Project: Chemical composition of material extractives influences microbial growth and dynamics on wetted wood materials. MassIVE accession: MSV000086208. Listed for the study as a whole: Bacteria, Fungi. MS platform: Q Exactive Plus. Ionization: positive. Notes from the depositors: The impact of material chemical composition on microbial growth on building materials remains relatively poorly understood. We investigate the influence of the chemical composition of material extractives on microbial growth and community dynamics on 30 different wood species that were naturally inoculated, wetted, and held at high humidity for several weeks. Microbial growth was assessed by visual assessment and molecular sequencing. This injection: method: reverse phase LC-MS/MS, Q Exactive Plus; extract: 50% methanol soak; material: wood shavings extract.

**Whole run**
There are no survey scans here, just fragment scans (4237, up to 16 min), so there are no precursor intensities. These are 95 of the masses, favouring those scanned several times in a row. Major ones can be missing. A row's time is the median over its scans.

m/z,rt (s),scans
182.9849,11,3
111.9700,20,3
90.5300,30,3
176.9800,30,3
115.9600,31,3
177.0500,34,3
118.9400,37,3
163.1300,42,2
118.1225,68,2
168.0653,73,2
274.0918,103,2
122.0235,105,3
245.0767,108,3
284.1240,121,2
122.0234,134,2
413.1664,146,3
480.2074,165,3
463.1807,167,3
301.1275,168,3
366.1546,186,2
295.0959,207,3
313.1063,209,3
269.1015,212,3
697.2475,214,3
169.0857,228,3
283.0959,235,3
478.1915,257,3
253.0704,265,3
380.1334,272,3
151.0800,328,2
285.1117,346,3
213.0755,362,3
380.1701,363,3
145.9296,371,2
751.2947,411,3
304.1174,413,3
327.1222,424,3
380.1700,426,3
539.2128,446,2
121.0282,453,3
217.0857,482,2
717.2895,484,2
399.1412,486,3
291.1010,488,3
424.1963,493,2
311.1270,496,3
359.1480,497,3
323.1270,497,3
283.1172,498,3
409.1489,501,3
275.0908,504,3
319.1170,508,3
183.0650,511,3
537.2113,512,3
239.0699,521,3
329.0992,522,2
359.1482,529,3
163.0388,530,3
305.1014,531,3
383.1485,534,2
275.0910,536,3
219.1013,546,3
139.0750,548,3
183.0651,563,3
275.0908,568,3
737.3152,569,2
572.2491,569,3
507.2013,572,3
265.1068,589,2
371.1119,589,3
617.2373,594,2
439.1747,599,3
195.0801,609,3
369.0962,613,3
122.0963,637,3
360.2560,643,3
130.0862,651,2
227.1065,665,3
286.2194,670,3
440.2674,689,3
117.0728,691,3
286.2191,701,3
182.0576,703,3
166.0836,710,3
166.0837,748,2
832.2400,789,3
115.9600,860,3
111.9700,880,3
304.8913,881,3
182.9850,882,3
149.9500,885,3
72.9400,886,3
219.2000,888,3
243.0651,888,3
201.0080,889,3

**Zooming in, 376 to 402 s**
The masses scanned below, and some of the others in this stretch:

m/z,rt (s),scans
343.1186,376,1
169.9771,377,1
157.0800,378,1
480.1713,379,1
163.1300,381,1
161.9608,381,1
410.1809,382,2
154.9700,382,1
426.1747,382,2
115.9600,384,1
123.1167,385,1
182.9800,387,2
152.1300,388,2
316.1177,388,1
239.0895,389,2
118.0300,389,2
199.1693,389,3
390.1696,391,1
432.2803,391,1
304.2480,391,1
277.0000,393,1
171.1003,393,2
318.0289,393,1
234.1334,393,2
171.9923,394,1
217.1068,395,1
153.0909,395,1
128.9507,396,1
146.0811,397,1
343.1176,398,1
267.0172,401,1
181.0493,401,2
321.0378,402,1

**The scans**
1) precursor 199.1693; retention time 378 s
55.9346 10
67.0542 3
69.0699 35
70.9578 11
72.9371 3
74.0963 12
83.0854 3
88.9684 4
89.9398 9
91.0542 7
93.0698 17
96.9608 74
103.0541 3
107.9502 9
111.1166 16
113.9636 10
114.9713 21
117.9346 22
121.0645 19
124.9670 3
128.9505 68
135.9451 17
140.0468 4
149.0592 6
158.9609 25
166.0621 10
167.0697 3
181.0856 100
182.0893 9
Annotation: Likely formula C12H22O2 ([M+H]+, ion C12H23O2+). Some main peaks are unassigned, so the spectrum may be mixed.

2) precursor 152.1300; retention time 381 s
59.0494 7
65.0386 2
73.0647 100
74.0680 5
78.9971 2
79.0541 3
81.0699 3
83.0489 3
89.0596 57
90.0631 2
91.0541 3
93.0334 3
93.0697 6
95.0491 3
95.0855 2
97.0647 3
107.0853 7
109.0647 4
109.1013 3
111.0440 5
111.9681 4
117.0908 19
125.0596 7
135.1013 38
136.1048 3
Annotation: By mass alone: 107.0853 C8H11+, 93.0697 C7H9+.

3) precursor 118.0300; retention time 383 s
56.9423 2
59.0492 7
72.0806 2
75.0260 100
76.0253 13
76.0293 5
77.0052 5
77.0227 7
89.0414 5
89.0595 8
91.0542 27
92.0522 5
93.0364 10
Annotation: Best ion formula, uncertain: C4H8NOS+.
Annotated peaks: 59.0492: C3H7O+; 75.0260: C3H7S+; 77.0052: C2H5OS+

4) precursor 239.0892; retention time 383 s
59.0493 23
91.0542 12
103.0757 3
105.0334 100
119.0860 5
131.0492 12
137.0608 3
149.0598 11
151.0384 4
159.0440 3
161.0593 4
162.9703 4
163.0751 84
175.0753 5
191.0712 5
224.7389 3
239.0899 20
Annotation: Best ion formula, uncertain: C12H15O5+. A better scan would help confirm this.
Annotated peaks: 59.0493: C3H7O+; 91.0542: C7H7+; 105.0334: C7H5O+; 119.0860: C9H11+; 131.0492: C9H7O+; 149.0598: C9H9O2+; 163.0751: C10H11O2+; 175.0753: C11H11O2+; 191.0712: C11H11O3+; 239.0899: precursor

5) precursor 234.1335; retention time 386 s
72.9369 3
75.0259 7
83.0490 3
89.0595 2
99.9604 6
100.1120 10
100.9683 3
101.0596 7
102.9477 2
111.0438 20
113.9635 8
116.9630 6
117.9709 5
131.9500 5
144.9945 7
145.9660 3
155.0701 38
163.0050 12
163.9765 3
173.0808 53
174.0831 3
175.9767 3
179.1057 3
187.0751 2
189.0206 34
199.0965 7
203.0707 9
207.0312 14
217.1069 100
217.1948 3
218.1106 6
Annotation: [M+NH4]+ of C10H16O5; best candidate, uncertain: Lactone G (AA-DEG), O=C1CCCCC(=O)OCCOCCO1.
Possible structures for C10H16O5 [M+NH4]+ (probability): 53% Lactone G (AA-DEG), O=C1CCCCC(=O)OCCOCCO1; 47% other
Annotated peaks: 101.0596: C5H9O2+; 111.0438: C6H7O2+; 155.0701: C8H11O3+; 173.0808: C8H13O4+; 199.0965: C10H15O4+; 217.1069: C10H17O5+

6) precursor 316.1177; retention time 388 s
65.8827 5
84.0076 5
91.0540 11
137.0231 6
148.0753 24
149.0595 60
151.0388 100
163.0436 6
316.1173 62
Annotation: Ranked ion formulas (unconfirmed): C17H18NO5+, score 0.83. Top candidate: [M+H]+ of C17H17NO5. Under C17H18NO5+: peaks explained: 151.0388 C8H7O3+, 149.0595 C9H9O2+, 148.0753 C9H10NO+, 137.0231 C7H5O3+, 91.0540 C7H7+, 84.0076 C3H2NO2+.

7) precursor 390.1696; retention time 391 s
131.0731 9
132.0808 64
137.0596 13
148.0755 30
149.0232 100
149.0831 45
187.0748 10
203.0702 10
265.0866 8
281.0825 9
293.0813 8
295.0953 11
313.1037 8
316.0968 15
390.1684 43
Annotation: Ranked ion formulas (unconfirmed): C24H24NO4+, score 0.69; C16H28N3O6S+, score 0.10. Under C24H24NO4+: fragment formulas: 316.0968 C20H14NO3+, 295.0953 C18H15O4+, 293.0813 C18H13O4+, 281.0825 C17H13O4+, 265.0866 C17H13O3+, 203.0702 C12H11O3+, 187.0748 C12H11O2+, 149.0232 C8H5O3+, 148.0755 C9H10NO+, 137.0596 C8H9O2+, 132.0808 C9H10N+.

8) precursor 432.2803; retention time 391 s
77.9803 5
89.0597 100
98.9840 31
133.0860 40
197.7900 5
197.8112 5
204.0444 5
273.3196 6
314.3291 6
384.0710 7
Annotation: Likely Nonaethylene glycol, OCCOCCOCCOCCOCCOCCOCCOCCOCCO (C18H38O10, [M+NH4]+). Likely class: Organooxygen compounds. A better scan would help confirm this.
Possible structures for C18H38O10 [M+NH4]+ (probability): 82% Nonaethylene glycol, OCCOCCOCCOCCOCCOCCOCCOCCOCCO; 18% other
Annotated peaks: 89.0597: C4H9O2+ (*CCOCCO); 133.0860: C6H13O3+ (*CCOCCOCCO)

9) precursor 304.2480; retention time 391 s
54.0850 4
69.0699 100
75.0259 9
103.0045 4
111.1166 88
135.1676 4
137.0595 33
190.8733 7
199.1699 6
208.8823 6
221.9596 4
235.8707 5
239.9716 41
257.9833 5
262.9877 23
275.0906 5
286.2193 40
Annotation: Likely formula C16H30O4 ([M+NH4]+, ion C16H34NO4+).
Possible structures for C16H30O4 [M+NH4]+ (probability): 21% 2,2,4-Trimethyl-1,3-pentadienol diisobutyrate, CC(C)C(=O)OCC(C)(C)C(OC(=O)C(C)C)C(C)C; 5% (3-butanoyloxy-2,2,4-trimethylpentyl) butanoate, CCCC(=O)OCC(C)(C)C(OC(=O)CCC)C(C)C; 4% 2,4,4-trimethylpentane-1,3-diyl bis(2-methylpropanoate), CC(C)C(=O)OCC(C)C(OC(=O)C(C)C)C(C)(C)C; 70% other
Annotated peaks: 69.0699: C5H9+; 111.1166: C8H15+; 137.0595: C8H9O2+; 199.1699: C12H23O2+

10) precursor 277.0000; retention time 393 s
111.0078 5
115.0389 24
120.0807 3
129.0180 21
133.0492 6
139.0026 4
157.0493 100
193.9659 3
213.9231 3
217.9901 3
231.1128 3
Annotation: Ranked ion formulas (unconfirmed): C9H9O8S+, score 0.27. By mass alone: 115.0389 C5H7O3+, 111.0078 C5H3O3+.

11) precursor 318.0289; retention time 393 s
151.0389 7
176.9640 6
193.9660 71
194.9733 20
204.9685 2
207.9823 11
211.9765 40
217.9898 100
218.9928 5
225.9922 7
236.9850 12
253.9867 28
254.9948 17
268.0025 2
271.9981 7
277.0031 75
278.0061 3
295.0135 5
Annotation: Ranked ion formulas (unconfirmed): C11H12NO8S+, score 0.33.

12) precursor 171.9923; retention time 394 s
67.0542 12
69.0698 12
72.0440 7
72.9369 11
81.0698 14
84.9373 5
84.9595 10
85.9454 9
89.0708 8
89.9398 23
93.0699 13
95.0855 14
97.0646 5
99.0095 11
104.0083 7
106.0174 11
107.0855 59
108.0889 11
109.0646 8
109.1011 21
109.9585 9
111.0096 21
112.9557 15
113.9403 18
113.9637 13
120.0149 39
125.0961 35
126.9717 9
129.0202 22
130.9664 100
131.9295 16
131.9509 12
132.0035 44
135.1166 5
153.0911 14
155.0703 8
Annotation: Reads as inorganic or metal-containing ion. A better scan would help confirm this.

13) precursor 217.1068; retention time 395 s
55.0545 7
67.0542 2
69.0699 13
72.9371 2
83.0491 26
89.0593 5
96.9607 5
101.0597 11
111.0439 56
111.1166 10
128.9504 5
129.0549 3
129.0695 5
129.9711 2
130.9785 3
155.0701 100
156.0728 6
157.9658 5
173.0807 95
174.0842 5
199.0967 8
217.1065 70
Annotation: [M+H]+ of C10H16O5; best candidate, uncertain: Lactone G (AA-DEG), O=C1CCCCC(=O)OCCOCCO1.
Possible structures for C10H16O5 [M+H]+ (probability): 61% Lactone G (AA-DEG), O=C1CCCCC(=O)OCCOCCO1; 39% other
Annotated peaks: 55.0545: C4H7+; 69.0699: C5H9+; 83.0491: C5H7O+; 89.0593: C4H9O2+; 101.0597: C5H9O2+; 111.0439: C6H7O2+; 111.1166: C8H15+; 155.0701: C8H11O3+; 173.0807: C8H13O4+; 199.0967: C10H15O4+; 217.1065: precursor

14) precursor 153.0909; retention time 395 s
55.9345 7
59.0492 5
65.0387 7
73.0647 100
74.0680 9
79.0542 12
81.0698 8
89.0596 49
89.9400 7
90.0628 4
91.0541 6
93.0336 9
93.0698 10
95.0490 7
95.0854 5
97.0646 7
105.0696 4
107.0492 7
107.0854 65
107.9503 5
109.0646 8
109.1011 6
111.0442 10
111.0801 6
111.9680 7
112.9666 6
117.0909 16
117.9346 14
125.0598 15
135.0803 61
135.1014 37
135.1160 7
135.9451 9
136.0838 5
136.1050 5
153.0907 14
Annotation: Likely formula C9H12O2 ([M+H]+, ion C9H13O2+).
Annotated peaks: 59.0492: C3H7O+; 65.0387: C5H5+; 73.0647: C4H9O+; 79.0542: C6H7+; 81.0698: C6H9+; 91.0541: C7H7+; 93.0336: C6H5O+; 93.0698: C7H9+; 95.0490: C6H7O+; 95.0854: C7H11+; 97.0646: C6H9O+; 105.0696: C8H9+; 107.0492: C7H7O+; 107.0854: C8H11+; 109.0646: C7H9O+; 109.1011: C8H13+; 111.0442: C6H7O2+; 111.0801: C7H11O+; 125.0598: C7H9O2+; 135.0803: C9H11O+; 153.0907: precursor

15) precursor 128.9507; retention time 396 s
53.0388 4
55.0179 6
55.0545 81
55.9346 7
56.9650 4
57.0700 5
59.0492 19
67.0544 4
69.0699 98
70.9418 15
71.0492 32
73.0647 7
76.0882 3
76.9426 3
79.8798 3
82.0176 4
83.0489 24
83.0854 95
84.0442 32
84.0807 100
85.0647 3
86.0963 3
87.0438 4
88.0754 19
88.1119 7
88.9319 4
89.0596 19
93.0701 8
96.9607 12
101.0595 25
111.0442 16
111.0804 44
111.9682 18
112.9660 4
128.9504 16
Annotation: No confident match or formula.

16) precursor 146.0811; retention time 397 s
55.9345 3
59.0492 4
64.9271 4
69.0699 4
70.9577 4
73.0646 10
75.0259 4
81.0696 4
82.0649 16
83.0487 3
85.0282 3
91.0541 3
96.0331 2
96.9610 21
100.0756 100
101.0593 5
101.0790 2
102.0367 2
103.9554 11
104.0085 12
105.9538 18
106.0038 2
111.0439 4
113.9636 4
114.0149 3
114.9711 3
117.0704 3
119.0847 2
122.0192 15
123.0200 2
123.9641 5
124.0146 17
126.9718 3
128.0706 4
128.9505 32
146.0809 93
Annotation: Likely formula C6H11NO3 ([M+H]+, ion C6H12NO3+).

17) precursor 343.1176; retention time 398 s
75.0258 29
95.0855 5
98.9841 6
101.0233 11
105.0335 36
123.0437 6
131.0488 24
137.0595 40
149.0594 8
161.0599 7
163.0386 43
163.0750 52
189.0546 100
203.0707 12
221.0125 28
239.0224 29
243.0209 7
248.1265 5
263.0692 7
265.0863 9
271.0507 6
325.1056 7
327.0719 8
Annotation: Best ion formula, uncertain: C19H19O6+.
Annotated peaks: 95.0855: C7H11+; 101.0233: C4H5O3+; 105.0335: C7H5O+; 123.0437: C7H7O2+; 131.0488: C9H7O+; 137.0595: C8H9O2+; 149.0594: C9H9O2+; 161.0599: C10H9O2+; 163.0386: C9H7O3+; 163.0750: C10H11O2+; 189.0546: C11H9O3+; 203.0707: C12H11O3+; 263.0692: C17H11O3+; 265.0863: C17H13O3+; 325.1056: C19H17O5+

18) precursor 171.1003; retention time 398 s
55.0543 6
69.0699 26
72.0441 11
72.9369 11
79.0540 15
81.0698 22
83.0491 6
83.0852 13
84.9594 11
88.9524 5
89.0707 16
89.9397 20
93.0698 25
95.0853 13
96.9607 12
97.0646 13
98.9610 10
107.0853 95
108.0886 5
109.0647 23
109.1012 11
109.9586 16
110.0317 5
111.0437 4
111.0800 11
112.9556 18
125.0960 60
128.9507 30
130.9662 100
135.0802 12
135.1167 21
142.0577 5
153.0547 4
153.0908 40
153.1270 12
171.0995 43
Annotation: Likely formula C9H14O3 ([M+H]+, ion C9H15O3+).
Annotated peaks: 55.0543: C4H7+; 69.0699: C5H9+; 79.0540: C6H7+; 81.0698: C6H9+; 83.0491: C5H7O+; 83.0852: C6H11+; 93.0698: C7H9+; 95.0853: C7H11+; 97.0646: C6H9O+; 107.0853: C8H11+; 109.0647: C7H9O+; 109.1012: C8H13+; 111.0437: C6H7O2+; 111.0800: C7H11O+; 125.0960: C8H13O+; 135.0802: C9H11O+; 153.0908: C9H13O2+; 171.0995: precursor

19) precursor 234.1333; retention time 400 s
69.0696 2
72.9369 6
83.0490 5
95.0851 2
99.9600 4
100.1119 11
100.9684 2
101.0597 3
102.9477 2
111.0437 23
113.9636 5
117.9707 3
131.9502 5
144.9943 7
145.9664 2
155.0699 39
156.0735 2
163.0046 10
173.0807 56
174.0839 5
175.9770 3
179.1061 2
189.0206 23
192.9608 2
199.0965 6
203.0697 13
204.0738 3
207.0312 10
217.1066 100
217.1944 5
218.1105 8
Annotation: [M+NH4]+ of C10H16O5; best candidate, uncertain: Lactone G (AA-DEG), O=C1CCCCC(=O)OCCOCCO1.
Possible structures for C10H16O5 [M+NH4]+ (probability): 52% Lactone G (AA-DEG), O=C1CCCCC(=O)OCCOCCO1; 48% other
Annotated peaks: 83.0490: C5H7O+; 111.0437: C6H7O2+; 155.0699: C8H11O3+; 173.0807: C8H13O4+; 199.0965: C10H15O4+; 217.1066: C10H17O5+

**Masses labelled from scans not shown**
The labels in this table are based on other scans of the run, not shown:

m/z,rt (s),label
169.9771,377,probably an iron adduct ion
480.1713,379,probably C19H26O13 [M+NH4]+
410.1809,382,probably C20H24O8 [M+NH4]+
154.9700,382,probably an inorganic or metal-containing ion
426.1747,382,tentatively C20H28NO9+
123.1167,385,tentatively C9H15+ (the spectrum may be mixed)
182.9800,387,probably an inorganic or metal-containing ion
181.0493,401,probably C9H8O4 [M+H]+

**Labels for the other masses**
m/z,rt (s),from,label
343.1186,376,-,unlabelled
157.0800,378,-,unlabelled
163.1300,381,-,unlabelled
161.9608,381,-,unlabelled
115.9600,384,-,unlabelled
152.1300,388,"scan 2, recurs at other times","unlabelled (perhaps background, or a peak's tail)"
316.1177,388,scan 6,unlabelled
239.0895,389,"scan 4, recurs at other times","tentatively C12H15O5+ (perhaps background, or a peak's tail)"
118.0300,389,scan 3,tentatively C4H8NOS+
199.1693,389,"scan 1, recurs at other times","probably C12H22O2 [M+H]+ (the spectrum may be mixed) (perhaps background, or a peak's tail)"
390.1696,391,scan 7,unlabelled
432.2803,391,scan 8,"likely Nonaethylene glycol, C18H38O10 [M+NH4]+, usually a lab contaminant"
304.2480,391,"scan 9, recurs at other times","probably C16H30O4 [M+NH4]+ (perhaps background, or a peak's tail)"
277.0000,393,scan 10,unlabelled
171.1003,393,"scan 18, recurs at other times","probably C9H14O3 [M+H]+ (perhaps background, or a peak's tail)"
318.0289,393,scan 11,unlabelled
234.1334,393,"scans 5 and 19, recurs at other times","tentatively Lactone G (AA-DEG), C10H16O5 [M+NH4]+, usually a lab contaminant (perhaps background, or a peak's tail)"
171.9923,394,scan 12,probably an inorganic or metal-containing ion
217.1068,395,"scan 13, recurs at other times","tentatively Lactone G (AA-DEG), C10H16O5 [M+H]+, usually a lab contaminant (perhaps background, or a peak's tail)"
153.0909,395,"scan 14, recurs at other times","probably C9H12O2 [M+H]+ (perhaps background, or a peak's tail)"
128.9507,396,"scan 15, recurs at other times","unlabelled (perhaps background, or a peak's tail)"
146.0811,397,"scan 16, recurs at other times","probably C6H11NO3 [M+H]+ (perhaps background, or a peak's tail)"
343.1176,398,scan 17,tentatively C19H19O6+
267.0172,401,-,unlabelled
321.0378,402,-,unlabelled